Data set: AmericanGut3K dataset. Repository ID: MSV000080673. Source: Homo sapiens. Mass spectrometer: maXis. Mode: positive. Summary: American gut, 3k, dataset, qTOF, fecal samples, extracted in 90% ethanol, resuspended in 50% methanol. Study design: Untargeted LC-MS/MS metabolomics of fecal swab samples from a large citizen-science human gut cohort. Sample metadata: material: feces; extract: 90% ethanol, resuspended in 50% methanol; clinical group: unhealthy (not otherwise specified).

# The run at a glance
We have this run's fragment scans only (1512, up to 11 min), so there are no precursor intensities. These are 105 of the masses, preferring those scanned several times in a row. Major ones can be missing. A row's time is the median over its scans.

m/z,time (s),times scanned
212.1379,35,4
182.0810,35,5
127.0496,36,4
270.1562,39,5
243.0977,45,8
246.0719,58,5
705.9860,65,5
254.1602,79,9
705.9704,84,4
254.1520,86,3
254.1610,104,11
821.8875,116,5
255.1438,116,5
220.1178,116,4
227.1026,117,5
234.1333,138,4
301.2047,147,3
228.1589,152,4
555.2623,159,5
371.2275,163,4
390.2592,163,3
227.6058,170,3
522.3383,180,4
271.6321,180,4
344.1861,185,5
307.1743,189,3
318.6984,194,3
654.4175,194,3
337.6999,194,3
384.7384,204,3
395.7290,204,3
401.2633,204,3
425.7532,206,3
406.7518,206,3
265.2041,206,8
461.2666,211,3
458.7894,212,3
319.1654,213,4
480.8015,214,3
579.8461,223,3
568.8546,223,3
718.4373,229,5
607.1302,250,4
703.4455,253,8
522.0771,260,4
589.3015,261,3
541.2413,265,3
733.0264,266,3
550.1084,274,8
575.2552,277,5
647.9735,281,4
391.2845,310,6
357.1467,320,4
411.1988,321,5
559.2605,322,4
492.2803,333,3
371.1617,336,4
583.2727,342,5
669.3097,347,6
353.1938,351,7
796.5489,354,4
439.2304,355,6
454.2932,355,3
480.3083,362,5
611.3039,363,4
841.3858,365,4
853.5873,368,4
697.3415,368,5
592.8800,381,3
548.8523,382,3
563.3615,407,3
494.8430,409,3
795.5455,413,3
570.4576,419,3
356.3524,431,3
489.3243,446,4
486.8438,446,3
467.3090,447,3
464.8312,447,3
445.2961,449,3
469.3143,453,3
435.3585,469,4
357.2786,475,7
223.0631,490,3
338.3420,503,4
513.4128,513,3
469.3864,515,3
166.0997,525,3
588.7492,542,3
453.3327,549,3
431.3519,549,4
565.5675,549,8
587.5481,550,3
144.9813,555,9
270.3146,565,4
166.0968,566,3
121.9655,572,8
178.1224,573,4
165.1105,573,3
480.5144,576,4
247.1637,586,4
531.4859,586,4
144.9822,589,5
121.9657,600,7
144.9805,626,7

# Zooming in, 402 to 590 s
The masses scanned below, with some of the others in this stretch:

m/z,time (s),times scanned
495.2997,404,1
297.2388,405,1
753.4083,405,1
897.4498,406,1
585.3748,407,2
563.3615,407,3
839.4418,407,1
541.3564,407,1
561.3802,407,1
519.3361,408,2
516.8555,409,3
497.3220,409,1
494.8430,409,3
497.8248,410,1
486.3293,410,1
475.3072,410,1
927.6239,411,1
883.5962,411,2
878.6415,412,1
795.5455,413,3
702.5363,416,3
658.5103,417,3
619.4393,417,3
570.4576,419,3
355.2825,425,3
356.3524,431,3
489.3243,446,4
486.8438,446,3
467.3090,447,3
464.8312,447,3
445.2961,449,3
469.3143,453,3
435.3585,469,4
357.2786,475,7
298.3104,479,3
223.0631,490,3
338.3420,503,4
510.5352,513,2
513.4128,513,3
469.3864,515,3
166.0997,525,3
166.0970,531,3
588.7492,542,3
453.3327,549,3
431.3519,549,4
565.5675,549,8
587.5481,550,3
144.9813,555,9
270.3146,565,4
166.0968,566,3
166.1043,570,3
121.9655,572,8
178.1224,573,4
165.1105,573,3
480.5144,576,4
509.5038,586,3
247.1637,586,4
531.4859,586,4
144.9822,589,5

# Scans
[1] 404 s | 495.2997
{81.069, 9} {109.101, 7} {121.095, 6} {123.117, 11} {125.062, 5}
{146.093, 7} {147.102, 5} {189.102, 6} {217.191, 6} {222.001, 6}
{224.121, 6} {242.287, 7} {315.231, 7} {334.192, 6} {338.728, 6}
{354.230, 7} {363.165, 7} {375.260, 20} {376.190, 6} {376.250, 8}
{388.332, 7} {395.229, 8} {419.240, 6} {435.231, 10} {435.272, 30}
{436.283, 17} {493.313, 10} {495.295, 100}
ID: Fragments with one fitting formula: 147.102 C7H15O3+, 123.117 C9H15+, 109.101 C8H13+, 81.069 C6H9+.

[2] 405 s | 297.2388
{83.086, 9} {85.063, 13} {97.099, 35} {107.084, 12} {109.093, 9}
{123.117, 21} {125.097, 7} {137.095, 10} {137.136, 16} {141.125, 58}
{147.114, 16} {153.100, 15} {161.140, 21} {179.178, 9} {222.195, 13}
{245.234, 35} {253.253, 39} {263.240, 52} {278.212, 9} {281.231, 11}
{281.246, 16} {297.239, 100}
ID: Fragments with one fitting formula: 161.140 C6H17N4O+, 83.086 C6H11+.

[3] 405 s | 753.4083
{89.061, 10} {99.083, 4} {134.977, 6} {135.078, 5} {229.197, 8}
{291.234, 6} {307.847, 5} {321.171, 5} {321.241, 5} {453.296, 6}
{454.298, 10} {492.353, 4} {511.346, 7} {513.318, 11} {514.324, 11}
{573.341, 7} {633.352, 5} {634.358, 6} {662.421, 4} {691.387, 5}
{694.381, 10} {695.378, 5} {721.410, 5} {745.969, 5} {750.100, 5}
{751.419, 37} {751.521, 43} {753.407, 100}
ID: Precursor loses C6H12O6 to 573.341.

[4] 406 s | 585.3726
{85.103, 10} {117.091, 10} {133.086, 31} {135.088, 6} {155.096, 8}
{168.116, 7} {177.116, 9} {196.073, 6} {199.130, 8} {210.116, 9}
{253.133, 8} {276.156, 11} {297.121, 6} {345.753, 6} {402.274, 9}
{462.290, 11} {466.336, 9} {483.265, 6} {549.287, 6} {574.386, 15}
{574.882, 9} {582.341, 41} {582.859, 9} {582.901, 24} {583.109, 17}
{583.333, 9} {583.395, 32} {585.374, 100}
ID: Fragments with one fitting formula: 133.086 C6H13O3+, 117.091 C6H13O2+. Commonly read as 133.086 (polyethylene glycol unit), though other structures fit.

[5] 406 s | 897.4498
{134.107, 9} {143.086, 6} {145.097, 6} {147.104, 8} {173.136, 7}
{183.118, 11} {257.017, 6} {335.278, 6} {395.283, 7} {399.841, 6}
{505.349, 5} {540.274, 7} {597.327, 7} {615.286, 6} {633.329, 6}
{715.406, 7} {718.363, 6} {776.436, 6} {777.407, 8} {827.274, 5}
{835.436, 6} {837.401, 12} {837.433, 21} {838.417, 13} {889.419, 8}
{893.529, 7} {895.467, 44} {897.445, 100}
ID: Best ion formula, uncertain: C43H70NaO18+. This scan alone may not settle the call.

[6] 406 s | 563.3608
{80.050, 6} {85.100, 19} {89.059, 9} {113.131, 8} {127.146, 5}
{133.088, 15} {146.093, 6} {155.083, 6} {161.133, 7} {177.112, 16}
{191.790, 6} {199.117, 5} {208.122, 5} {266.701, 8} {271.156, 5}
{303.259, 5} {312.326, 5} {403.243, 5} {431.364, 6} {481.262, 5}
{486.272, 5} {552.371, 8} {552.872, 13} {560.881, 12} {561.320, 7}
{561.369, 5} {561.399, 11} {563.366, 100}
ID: Fragments with one fitting formula: 161.133 C12H17+, 89.059 C4H9O2+, 85.100 C6H13+, 80.050 C5H6N+. Commonly read as 89.059 (polyethylene glycol unit), though other structures fit.

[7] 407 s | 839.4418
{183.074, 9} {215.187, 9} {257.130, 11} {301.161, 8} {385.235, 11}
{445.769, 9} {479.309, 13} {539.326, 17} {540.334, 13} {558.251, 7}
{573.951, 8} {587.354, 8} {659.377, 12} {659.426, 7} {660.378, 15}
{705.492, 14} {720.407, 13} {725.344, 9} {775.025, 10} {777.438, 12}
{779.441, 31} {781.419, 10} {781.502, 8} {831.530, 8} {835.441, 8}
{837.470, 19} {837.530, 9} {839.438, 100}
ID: Best ion formula, uncertain: C41H68NaO16+. This scan alone may not settle the call.

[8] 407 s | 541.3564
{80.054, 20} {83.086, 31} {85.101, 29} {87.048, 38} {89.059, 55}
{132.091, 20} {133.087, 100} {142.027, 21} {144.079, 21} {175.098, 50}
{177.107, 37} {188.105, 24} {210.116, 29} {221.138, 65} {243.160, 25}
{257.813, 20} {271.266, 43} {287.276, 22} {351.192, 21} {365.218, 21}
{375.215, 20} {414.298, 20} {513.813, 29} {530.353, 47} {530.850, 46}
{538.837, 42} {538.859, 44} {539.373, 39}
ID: Fragments with one fitting formula: 89.059 C4H9O2+, 85.101 C6H13+, 83.086 C6H11+. Commonly read as 89.059 (polyethylene glycol unit), though other structures fit.

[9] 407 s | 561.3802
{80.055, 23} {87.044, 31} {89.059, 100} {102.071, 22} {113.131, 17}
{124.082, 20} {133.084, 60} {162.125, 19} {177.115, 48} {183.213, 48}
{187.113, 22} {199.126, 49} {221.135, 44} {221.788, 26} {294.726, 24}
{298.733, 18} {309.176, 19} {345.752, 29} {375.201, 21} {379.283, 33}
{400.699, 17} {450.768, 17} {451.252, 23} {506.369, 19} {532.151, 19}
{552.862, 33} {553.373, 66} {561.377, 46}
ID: Fragments with one fitting formula: 113.131 C8H17+, 89.059 C4H9O2+, 87.044 C4H7O2+. Commonly read as 89.059 (polyethylene glycol unit), though other structures fit.

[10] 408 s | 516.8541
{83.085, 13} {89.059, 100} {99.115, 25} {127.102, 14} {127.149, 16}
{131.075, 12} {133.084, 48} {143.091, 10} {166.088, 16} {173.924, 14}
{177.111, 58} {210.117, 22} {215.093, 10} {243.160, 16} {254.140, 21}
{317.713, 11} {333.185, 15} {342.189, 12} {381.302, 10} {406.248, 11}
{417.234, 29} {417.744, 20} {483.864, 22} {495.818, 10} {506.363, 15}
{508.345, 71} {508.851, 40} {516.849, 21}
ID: Fragments with one fitting formula: 127.149 C9H19+, 89.059 C4H9O2+, 83.085 C6H11+. Commonly read as 89.059 (polyethylene glycol unit), though other structures fit.

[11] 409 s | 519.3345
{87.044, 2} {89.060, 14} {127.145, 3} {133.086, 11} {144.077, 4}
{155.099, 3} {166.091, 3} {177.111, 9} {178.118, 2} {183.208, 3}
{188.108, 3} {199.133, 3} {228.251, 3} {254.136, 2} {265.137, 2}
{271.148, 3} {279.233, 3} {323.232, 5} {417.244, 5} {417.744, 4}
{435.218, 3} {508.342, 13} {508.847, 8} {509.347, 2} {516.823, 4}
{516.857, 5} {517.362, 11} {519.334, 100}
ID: Fragments with one fitting formula: 89.060 C4H9O2+, 87.044 C4H7O2+. Commonly read as 89.060 (polyethylene glycol unit), though other structures fit.

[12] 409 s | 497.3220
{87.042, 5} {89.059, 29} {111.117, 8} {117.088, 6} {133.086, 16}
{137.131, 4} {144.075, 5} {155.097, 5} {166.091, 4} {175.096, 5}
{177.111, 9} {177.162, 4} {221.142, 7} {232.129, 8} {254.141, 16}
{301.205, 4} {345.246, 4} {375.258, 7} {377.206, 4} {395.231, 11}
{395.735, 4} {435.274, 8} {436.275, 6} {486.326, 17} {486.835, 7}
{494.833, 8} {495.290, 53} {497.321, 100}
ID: Fragments with one fitting formula: 111.117 C8H15+, 89.059 C4H9O2+. Commonly read as 89.059 (polyethylene glycol unit), though other structures fit.

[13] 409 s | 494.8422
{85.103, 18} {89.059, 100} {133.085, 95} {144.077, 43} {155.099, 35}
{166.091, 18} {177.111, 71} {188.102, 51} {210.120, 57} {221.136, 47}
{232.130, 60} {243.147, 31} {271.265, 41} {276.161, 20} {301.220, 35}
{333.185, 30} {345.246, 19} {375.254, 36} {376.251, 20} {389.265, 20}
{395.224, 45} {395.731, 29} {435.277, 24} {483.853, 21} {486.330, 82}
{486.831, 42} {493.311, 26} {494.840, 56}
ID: Fragments with one fitting formula: 89.059 C4H9O2+. Commonly read as 89.059 (polyethylene glycol unit), though other structures fit.

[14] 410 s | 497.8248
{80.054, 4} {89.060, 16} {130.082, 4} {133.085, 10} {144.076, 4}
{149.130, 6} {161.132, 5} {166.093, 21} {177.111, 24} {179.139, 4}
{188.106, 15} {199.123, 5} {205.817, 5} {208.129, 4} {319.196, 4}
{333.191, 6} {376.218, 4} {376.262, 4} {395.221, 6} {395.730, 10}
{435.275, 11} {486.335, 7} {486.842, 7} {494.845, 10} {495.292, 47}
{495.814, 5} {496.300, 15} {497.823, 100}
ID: Fragments with one fitting formula: 161.132 C12H17+, 144.076 C5H10N3O2+, 89.060 C4H9O2+. Commonly read as 89.060 (polyethylene glycol unit), though other structures fit.

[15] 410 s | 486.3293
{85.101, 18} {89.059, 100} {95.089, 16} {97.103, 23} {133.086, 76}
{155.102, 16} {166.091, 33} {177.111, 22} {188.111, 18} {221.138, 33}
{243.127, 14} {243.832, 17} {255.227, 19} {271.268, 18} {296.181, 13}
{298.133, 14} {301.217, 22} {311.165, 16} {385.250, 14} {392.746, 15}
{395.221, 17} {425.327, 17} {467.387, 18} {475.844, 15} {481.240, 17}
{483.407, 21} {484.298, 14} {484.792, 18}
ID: Best ion formula, uncertain: C30H45O5+. What was isolated is the M+1 isotope of that ion.

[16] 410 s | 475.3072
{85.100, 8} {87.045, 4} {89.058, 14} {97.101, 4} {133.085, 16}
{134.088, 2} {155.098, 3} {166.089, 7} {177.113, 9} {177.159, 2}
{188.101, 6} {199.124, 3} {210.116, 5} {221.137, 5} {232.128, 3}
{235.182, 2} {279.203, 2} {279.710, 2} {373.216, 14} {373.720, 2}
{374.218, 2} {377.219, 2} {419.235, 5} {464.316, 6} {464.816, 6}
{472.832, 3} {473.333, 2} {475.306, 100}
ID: Fragments with one fitting formula: 97.101 C7H13+, 87.045 C4H7O2+.

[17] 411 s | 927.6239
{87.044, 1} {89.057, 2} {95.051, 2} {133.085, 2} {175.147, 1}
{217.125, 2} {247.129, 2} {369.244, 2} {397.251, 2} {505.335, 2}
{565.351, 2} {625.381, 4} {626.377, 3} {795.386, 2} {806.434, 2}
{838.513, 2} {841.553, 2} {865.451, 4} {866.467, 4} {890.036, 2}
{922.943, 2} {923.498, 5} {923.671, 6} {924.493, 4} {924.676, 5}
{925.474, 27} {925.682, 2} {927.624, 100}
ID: Fragments with one fitting formula: 87.044 C4H7O2+.

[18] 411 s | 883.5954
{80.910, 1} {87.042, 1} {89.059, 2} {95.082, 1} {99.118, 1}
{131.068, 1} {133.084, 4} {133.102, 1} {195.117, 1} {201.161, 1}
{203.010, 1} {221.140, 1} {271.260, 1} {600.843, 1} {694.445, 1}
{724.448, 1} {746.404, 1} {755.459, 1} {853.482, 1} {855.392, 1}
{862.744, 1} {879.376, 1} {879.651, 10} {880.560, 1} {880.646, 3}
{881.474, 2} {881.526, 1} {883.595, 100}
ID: Best ion formula, uncertain: C43H88NaO16+. Another ion of the same compound would help confirm this.

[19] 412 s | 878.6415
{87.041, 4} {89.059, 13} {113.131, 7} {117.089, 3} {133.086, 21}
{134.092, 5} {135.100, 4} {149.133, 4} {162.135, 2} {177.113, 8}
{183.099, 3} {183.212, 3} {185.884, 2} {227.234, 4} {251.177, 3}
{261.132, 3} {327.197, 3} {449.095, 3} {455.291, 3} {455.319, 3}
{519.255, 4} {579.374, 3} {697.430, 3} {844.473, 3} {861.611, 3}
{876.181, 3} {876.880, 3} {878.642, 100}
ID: Best ion formula, uncertain: C43H92NO16+. This scan alone may not settle the call.

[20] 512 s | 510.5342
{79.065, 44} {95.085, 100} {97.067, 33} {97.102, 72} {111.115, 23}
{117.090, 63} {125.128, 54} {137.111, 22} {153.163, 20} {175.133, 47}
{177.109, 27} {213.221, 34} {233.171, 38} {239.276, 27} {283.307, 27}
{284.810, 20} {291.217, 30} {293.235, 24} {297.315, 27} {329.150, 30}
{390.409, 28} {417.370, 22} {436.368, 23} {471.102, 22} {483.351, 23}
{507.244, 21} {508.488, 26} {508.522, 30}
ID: Fragments with one fitting formula: 153.163 C11H21+, 97.102 C7H13+, 95.085 C7H11+.

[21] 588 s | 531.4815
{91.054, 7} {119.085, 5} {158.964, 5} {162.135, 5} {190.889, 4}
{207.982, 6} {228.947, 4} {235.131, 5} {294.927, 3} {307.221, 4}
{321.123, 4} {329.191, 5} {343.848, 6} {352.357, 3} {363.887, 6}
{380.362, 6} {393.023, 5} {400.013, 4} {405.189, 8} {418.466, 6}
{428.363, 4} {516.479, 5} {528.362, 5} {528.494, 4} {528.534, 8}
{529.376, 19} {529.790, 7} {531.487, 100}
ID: Fragments with one fitting formula: 119.085 C9H11+, 91.054 C7H7+. Commonly read as 91.054 (benzyl or tropylium), though other structures fit.

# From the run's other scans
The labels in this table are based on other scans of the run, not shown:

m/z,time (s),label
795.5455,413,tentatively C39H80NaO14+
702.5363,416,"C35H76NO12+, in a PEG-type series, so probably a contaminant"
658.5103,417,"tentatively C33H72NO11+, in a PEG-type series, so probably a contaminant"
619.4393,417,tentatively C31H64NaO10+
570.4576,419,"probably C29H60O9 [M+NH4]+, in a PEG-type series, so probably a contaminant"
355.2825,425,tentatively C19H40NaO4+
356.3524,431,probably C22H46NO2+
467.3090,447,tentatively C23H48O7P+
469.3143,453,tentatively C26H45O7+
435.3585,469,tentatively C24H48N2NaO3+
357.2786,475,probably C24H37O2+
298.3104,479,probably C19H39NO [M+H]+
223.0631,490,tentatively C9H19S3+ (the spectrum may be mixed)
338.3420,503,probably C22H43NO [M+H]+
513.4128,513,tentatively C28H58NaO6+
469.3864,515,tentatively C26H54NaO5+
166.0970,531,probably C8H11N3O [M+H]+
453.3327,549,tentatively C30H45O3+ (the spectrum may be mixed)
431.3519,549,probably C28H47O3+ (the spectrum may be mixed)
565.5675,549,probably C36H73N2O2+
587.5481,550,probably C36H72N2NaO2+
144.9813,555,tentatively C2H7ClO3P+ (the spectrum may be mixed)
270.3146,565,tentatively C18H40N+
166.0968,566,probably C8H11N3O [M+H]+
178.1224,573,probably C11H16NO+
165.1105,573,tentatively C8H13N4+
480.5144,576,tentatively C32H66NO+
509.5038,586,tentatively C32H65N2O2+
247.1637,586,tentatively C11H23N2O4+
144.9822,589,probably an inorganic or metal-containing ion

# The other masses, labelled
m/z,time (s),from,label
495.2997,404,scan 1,not assigned
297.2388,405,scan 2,not assigned
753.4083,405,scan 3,not assigned
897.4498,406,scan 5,tentatively C43H70NaO18+
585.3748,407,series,"likely an ethoxylated polymer, in a series 44.026 Da apart in neutral mass"
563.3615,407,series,"likely an ethoxylated polymer, in a series 44.026 Da apart in neutral mass"
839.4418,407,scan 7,tentatively C41H68NaO16+
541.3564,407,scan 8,not assigned
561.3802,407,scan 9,not assigned
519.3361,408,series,"likely an ethoxylated polymer, in a series 44.026 Da apart in neutral mass"
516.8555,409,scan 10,not assigned
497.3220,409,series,"likely an ethoxylated polymer, in a series 44.026 Da apart in neutral mass"
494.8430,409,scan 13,not assigned
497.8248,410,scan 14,not assigned
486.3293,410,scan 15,perhaps an isotope peak of C30H45O5+
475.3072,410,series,"likely an ethoxylated polymer, in a series 44.026 Da apart in neutral mass"
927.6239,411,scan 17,not assigned
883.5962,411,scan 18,tentatively C43H88NaO16+
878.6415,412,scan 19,"tentatively C43H92NO16+, in a PEG-type series, so probably a contaminant"
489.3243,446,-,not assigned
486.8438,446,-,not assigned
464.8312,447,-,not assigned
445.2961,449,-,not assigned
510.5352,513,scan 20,not assigned
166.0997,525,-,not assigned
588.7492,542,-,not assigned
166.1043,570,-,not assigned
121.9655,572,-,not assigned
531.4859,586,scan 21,not assigned